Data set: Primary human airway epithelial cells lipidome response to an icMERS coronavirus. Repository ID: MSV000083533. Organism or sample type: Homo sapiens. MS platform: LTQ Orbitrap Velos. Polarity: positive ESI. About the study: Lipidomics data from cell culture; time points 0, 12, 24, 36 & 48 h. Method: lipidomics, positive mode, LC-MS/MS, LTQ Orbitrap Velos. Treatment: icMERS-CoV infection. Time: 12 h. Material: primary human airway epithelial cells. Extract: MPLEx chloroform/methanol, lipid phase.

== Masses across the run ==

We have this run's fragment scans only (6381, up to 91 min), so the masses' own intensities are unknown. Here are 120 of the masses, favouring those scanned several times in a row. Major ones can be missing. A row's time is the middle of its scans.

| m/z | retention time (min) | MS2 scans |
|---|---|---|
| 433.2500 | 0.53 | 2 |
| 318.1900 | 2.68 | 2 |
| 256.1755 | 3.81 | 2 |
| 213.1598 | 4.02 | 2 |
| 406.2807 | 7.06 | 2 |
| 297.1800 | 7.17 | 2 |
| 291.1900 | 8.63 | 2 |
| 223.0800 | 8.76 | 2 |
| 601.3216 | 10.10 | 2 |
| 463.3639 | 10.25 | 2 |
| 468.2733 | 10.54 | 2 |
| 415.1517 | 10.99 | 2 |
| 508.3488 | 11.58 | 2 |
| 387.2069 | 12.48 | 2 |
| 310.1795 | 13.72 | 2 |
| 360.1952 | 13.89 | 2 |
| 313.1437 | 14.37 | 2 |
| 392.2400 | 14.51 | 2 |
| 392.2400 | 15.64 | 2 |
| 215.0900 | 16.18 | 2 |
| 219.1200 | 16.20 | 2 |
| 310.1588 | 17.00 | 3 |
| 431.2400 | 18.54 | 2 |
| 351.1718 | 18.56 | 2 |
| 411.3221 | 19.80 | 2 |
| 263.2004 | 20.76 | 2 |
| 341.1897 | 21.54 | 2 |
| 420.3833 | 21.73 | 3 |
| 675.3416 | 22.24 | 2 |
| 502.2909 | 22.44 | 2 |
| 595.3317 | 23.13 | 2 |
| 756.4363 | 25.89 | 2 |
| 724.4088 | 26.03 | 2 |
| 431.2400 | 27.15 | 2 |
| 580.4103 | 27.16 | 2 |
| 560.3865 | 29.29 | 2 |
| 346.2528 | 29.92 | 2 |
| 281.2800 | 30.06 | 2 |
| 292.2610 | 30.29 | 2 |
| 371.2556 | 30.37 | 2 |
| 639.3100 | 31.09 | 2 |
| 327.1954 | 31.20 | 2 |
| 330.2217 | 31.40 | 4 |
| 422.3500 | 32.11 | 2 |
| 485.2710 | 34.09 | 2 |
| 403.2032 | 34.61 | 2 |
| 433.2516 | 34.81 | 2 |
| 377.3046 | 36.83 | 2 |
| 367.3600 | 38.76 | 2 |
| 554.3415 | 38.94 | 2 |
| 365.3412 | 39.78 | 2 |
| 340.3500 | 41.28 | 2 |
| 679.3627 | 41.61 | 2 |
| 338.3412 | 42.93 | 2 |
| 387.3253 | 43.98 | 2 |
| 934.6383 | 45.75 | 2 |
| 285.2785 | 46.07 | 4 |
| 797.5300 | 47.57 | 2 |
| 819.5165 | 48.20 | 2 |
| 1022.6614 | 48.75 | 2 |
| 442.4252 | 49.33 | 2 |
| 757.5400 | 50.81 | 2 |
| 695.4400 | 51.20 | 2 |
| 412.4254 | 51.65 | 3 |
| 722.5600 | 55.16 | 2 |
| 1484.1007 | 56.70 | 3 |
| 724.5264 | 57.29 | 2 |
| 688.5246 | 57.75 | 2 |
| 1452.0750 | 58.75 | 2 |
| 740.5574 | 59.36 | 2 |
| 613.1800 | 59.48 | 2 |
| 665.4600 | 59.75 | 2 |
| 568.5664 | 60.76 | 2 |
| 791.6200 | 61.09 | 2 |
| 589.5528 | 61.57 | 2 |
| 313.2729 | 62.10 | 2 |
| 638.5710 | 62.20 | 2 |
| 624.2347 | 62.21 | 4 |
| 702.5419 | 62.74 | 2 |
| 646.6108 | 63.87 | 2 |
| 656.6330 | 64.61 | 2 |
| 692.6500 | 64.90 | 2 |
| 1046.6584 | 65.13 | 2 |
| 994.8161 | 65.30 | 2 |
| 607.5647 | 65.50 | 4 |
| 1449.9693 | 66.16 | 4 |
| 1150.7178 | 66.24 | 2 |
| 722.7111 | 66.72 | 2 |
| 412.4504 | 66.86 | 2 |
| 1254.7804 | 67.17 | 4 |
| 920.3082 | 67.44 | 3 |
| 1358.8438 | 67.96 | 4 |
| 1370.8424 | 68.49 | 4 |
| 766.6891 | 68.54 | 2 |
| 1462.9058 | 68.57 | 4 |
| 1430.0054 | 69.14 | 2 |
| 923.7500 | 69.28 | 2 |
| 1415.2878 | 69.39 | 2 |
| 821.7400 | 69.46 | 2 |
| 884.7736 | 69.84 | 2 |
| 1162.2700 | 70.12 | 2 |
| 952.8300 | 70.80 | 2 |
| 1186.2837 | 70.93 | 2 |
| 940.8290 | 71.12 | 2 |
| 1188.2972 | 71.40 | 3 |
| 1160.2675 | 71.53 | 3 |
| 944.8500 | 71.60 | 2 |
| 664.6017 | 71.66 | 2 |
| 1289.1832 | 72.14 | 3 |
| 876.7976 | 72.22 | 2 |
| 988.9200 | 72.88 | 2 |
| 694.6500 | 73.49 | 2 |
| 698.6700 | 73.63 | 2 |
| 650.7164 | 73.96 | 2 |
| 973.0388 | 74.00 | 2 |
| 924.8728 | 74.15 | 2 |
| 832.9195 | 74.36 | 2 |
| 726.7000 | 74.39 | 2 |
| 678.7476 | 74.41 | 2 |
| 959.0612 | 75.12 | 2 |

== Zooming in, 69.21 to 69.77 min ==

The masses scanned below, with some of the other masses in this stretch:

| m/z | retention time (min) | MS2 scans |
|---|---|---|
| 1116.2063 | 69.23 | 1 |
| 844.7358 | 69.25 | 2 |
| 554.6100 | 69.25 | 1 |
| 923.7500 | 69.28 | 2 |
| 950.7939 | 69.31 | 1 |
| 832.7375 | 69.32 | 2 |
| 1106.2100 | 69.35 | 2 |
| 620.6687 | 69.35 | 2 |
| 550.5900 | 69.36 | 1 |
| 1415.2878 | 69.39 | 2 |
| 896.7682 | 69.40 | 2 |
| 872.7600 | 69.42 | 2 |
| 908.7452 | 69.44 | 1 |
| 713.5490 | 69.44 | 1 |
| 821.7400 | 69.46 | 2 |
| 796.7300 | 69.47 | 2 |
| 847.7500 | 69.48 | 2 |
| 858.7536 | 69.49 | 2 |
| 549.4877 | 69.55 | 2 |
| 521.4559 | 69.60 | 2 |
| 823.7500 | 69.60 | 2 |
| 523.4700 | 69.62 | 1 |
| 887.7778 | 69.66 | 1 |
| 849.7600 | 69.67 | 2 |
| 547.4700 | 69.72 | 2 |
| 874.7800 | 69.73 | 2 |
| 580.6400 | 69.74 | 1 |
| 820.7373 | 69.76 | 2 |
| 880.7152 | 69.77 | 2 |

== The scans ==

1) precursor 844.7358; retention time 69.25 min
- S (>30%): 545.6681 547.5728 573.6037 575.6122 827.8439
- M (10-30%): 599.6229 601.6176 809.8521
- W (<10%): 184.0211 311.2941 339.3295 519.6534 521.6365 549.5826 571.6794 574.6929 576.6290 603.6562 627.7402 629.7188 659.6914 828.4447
Composition C53H98NO6+; not identified further. This scan alone may not settle the call.

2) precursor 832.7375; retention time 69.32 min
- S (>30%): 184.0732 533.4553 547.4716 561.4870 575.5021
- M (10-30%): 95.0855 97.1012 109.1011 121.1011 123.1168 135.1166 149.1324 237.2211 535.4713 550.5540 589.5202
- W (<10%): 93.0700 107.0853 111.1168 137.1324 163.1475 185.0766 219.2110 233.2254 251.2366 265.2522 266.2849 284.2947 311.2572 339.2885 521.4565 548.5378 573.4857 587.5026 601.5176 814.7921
Formula only (level 4): ion C52H98NO6+; adduct uncertain.
Peak assignments: 93.0700 C7H9+; 95.0855 C7H11+; 97.1012 C7H13+; 107.0853 C8H11+; 109.1011 C8H13+; 111.1168 C8H15+; 121.1011 C9H13+; 123.1168 C9H15+; 135.1166 C10H15+; 137.1324 C10H17+; 149.1324 C11H17+; 163.1475 C12H19+; 219.2110 C16H27+; 233.2254 C17H29+; 237.2211 C16H29O+; 251.2366 C17H31O+; 265.2522 C18H33O+; 266.2849 C18H36N+; 284.2947 C18H38NO+; 311.2572 C19H35O3+; 339.2885 C21H39O3+; 521.4565 C33H61O4+; 533.4553 C34H61O4+; 535.4713 C34H63O4+; 547.4716 C35H63O4+; 548.5378 C36H70NO2+; 550.5540 C36H72NO2+; 561.4870 C36H65O4+; 573.4857 C37H65O4+; 575.5021 C37H67O4+; 587.5026 C38H67O4+; 589.5202 C38H69O4+; 601.5176 C39H69O4+

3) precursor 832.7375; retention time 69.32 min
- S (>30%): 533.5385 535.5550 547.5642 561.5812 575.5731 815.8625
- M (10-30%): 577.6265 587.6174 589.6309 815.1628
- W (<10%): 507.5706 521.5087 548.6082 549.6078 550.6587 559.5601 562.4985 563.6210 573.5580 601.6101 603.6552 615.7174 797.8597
Best ion formula, uncertain: C52H98NO6+.

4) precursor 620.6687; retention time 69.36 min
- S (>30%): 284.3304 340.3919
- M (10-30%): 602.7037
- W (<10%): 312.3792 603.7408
Candidate ion formulas, none certain: C42H86NO+ 0.42. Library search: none.

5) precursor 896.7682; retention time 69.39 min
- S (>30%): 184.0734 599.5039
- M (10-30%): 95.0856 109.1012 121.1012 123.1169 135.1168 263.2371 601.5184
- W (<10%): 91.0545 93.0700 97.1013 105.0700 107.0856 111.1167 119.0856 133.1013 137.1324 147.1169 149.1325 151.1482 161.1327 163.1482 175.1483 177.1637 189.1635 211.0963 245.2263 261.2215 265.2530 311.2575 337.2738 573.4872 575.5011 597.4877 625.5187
Level 3: TG 54:6 | C57H98O6 | [M+NH4]+.
Peak assignments: 93.0700 C7H9+; 95.0856 C7H11+; 97.1013 C7H13+; 105.0700 C8H9+; 107.0856 C8H11+; 109.1012 C8H13+; 119.0856 C9H11+; 121.1012 C9H13+; 123.1169 C9H15+; 133.1013 C10H13+; 135.1168 C10H15+; 137.1324 C10H17+; 147.1169 C11H15+; 149.1325 C11H17+; 161.1327 C12H17+; 163.1482 C12H19+; 175.1483 C13H19+; 177.1637 C13H21+; 211.0963 C11H15O4+; 245.2263 C18H29+; 263.2371 C18H31O+; 337.2738 C21H37O3+; 573.4872 C37H65O4+; 597.4877 C39H65O4+; 599.5039 C39H67O4+; 601.5184 C39H69O4+; 625.5187 C41H69O4+

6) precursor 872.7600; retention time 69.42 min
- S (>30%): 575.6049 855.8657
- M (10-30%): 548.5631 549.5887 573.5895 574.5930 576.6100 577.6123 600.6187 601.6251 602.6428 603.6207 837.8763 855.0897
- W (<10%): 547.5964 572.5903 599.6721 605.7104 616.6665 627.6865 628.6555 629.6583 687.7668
Best ion formula, uncertain: C55H100NO6+. The selected precursor is its M+2 isotope peak.

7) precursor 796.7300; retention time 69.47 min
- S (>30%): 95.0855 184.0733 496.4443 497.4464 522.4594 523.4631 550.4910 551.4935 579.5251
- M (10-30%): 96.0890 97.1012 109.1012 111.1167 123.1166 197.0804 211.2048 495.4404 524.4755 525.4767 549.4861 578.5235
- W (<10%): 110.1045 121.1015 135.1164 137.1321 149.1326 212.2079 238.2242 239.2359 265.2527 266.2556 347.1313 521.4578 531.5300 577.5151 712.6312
Fragments with one fitting formula: 149.1326 C11H17+, 137.1321 C10H17+, 135.1164 C10H15+, 123.1166 C9H15+, 121.1015 C9H13+, 111.1167 C8H15+, 109.1012 C8H13+, 97.1012 C7H13+, 95.0855 C7H11+. Formula: undetermined. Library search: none.

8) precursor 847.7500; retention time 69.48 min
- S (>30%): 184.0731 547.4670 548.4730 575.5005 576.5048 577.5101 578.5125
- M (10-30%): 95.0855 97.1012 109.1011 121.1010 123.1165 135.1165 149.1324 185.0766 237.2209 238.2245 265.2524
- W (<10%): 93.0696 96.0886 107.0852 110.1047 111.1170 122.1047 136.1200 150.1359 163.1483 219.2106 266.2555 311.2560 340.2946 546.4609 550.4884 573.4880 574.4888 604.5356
Fragments with one fitting formula: 149.1324 C11H17+, 135.1165 C10H15+, 123.1165 C9H15+, 121.1010 C9H13+, 111.1170 C8H15+, 109.1011 C8H13+, 97.1012 C7H13+, 95.0855 C7H11+, 93.0696 C7H9+. Formula: undetermined. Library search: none.

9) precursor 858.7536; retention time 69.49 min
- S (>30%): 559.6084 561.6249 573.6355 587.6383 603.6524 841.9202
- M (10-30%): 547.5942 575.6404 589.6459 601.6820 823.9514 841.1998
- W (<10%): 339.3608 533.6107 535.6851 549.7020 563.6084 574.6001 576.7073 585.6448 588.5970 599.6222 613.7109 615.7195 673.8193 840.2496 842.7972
Best ion formula, uncertain: C54H100NO6+.

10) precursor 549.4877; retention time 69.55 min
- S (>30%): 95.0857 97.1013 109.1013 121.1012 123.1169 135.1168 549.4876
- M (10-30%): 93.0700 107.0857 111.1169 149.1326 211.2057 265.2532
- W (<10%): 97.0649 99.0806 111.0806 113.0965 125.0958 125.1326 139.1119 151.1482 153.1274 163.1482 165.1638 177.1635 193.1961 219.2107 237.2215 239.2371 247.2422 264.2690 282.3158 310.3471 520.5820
Ion C35H65O4+, likely [M+H-H2O]+ of C35H66O5; structure open. Class: Glycerolipids.
Peak assignments: 93.0700 C7H9+; 95.0857 C7H11+; 97.1013 C7H13+; 107.0857 C8H11+; 109.1013 C8H13+; 111.0806 C7H11O+; 111.1169 C8H15+; 121.1012 C9H13+; 123.1169 C9H15+; 135.1168 C10H15+; 149.1326 C11H17+; 151.1482 C11H19+; 163.1482 C12H19+; 211.2057 C14H27O+; 219.2107 C16H27+; 237.2215 C16H29O+; 239.2371 C16H31O+; 247.2422 C18H31+; 265.2532 C18H33O+; 549.4876 precursor

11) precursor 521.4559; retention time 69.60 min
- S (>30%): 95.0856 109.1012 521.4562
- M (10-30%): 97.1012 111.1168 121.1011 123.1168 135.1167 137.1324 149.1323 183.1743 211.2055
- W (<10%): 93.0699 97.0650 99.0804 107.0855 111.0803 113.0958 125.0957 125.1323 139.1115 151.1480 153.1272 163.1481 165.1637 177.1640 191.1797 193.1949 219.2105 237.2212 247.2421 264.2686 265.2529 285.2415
Ion C33H61O4+, likely [M+H-H2O]+ of C33H62O5; structure open. Class: Glycerolipids.
Peak assignments: 93.0699 C7H9+; 95.0856 C7H11+; 97.1012 C7H13+; 107.0855 C8H11+; 109.1012 C8H13+; 111.0803 C7H11O+; 111.1168 C8H15+; 121.1011 C9H13+; 123.1168 C9H15+; 135.1167 C10H15+; 137.1324 C10H17+; 139.1115 C9H15O+; 149.1323 C11H17+; 151.1480 C11H19+; 163.1481 C12H19+; 165.1637 C12H21+; 183.1743 C12H23O+; 211.2055 C14H27O+; 219.2105 C16H27+; 237.2212 C16H29O+; 247.2421 C18H31+; 265.2529 C18H33O+; 521.4562 precursor

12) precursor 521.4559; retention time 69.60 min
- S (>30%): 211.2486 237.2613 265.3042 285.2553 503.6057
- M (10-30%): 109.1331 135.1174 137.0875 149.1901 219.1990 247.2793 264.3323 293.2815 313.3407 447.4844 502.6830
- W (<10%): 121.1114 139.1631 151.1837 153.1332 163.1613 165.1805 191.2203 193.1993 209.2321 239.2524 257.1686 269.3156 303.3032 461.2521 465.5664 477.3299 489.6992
Composition C33H61O4+; not identified further. This scan alone may not settle the call.

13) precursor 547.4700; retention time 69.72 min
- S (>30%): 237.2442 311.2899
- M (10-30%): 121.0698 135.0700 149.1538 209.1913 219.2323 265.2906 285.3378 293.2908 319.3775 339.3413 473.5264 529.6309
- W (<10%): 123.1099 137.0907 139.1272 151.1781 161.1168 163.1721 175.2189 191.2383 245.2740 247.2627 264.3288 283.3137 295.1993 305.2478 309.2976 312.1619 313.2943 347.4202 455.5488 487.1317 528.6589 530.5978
Composition C35H63O4+; not identified further. This scan alone may not settle the call.

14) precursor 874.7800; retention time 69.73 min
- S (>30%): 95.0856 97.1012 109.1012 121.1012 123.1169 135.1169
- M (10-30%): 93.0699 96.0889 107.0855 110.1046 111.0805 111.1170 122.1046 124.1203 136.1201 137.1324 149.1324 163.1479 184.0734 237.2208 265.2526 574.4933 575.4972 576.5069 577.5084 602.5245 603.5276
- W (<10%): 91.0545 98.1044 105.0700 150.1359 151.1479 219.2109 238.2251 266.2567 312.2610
Best ion formula, uncertain: C55H104NO6+. Class: Glycerolipids. This scan alone may not settle the call.
Peak assignments: 91.0545 C7H7+; 93.0699 C7H9+; 95.0856 C7H11+; 97.1012 C7H13+; 105.0700 C8H9+; 107.0855 C8H11+; 109.1012 C8H13+; 111.0805 C7H11O+; 111.1170 C8H15+; 121.1012 C9H13+; 123.1169 C9H15+; 135.1169 C10H15+; 137.1324 C10H17+; 149.1324 C11H17+; 151.1479 C11H19+; 163.1479 C12H19+; 219.2109 C16H27+; 237.2208 C16H29O+; 265.2526 C18H33O+; 574.4933 C37H66O4+•; 577.5084 C36H67NO4+•; 602.5245 C39H70O4+•

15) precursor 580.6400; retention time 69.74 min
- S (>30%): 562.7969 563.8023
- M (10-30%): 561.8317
Reads as inorganic or metal-containing ion.

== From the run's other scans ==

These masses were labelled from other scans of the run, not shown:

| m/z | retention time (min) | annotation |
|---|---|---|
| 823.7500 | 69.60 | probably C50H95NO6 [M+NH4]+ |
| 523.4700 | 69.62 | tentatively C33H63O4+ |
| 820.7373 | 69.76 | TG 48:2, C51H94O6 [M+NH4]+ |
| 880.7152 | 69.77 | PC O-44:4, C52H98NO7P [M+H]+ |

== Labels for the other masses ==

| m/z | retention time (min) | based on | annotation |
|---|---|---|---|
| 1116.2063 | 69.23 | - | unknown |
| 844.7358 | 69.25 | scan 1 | probably C53H98NO6+ |
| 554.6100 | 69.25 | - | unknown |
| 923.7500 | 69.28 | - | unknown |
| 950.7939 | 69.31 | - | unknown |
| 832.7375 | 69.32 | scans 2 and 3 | C52H98NO6+ |
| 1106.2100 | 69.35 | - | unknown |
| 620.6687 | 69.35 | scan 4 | unknown |
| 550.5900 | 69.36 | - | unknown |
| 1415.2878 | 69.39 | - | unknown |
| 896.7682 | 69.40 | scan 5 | TG 54:6, C57H98O6 [M+NH4]+ |
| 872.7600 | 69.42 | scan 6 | perhaps an isotope peak of C55H100NO6+ |
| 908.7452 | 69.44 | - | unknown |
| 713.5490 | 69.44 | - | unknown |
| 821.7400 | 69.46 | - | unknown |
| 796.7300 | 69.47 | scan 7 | unknown |
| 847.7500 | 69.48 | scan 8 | unknown |
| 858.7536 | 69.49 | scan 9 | tentatively C54H100NO6+ |
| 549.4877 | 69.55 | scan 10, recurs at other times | probably C35H66O5 [M+H-H2O]+ (perhaps background, or a peak's tail) |
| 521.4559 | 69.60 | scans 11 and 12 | probably C33H62O5 [M+H-H2O]+ |
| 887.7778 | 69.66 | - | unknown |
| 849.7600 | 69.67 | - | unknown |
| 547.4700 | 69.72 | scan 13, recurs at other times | probably C35H63O4+ (perhaps background, or a peak's tail) |
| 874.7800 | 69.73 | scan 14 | tentatively C55H104NO6+ |
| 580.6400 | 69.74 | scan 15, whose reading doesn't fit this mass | unknown |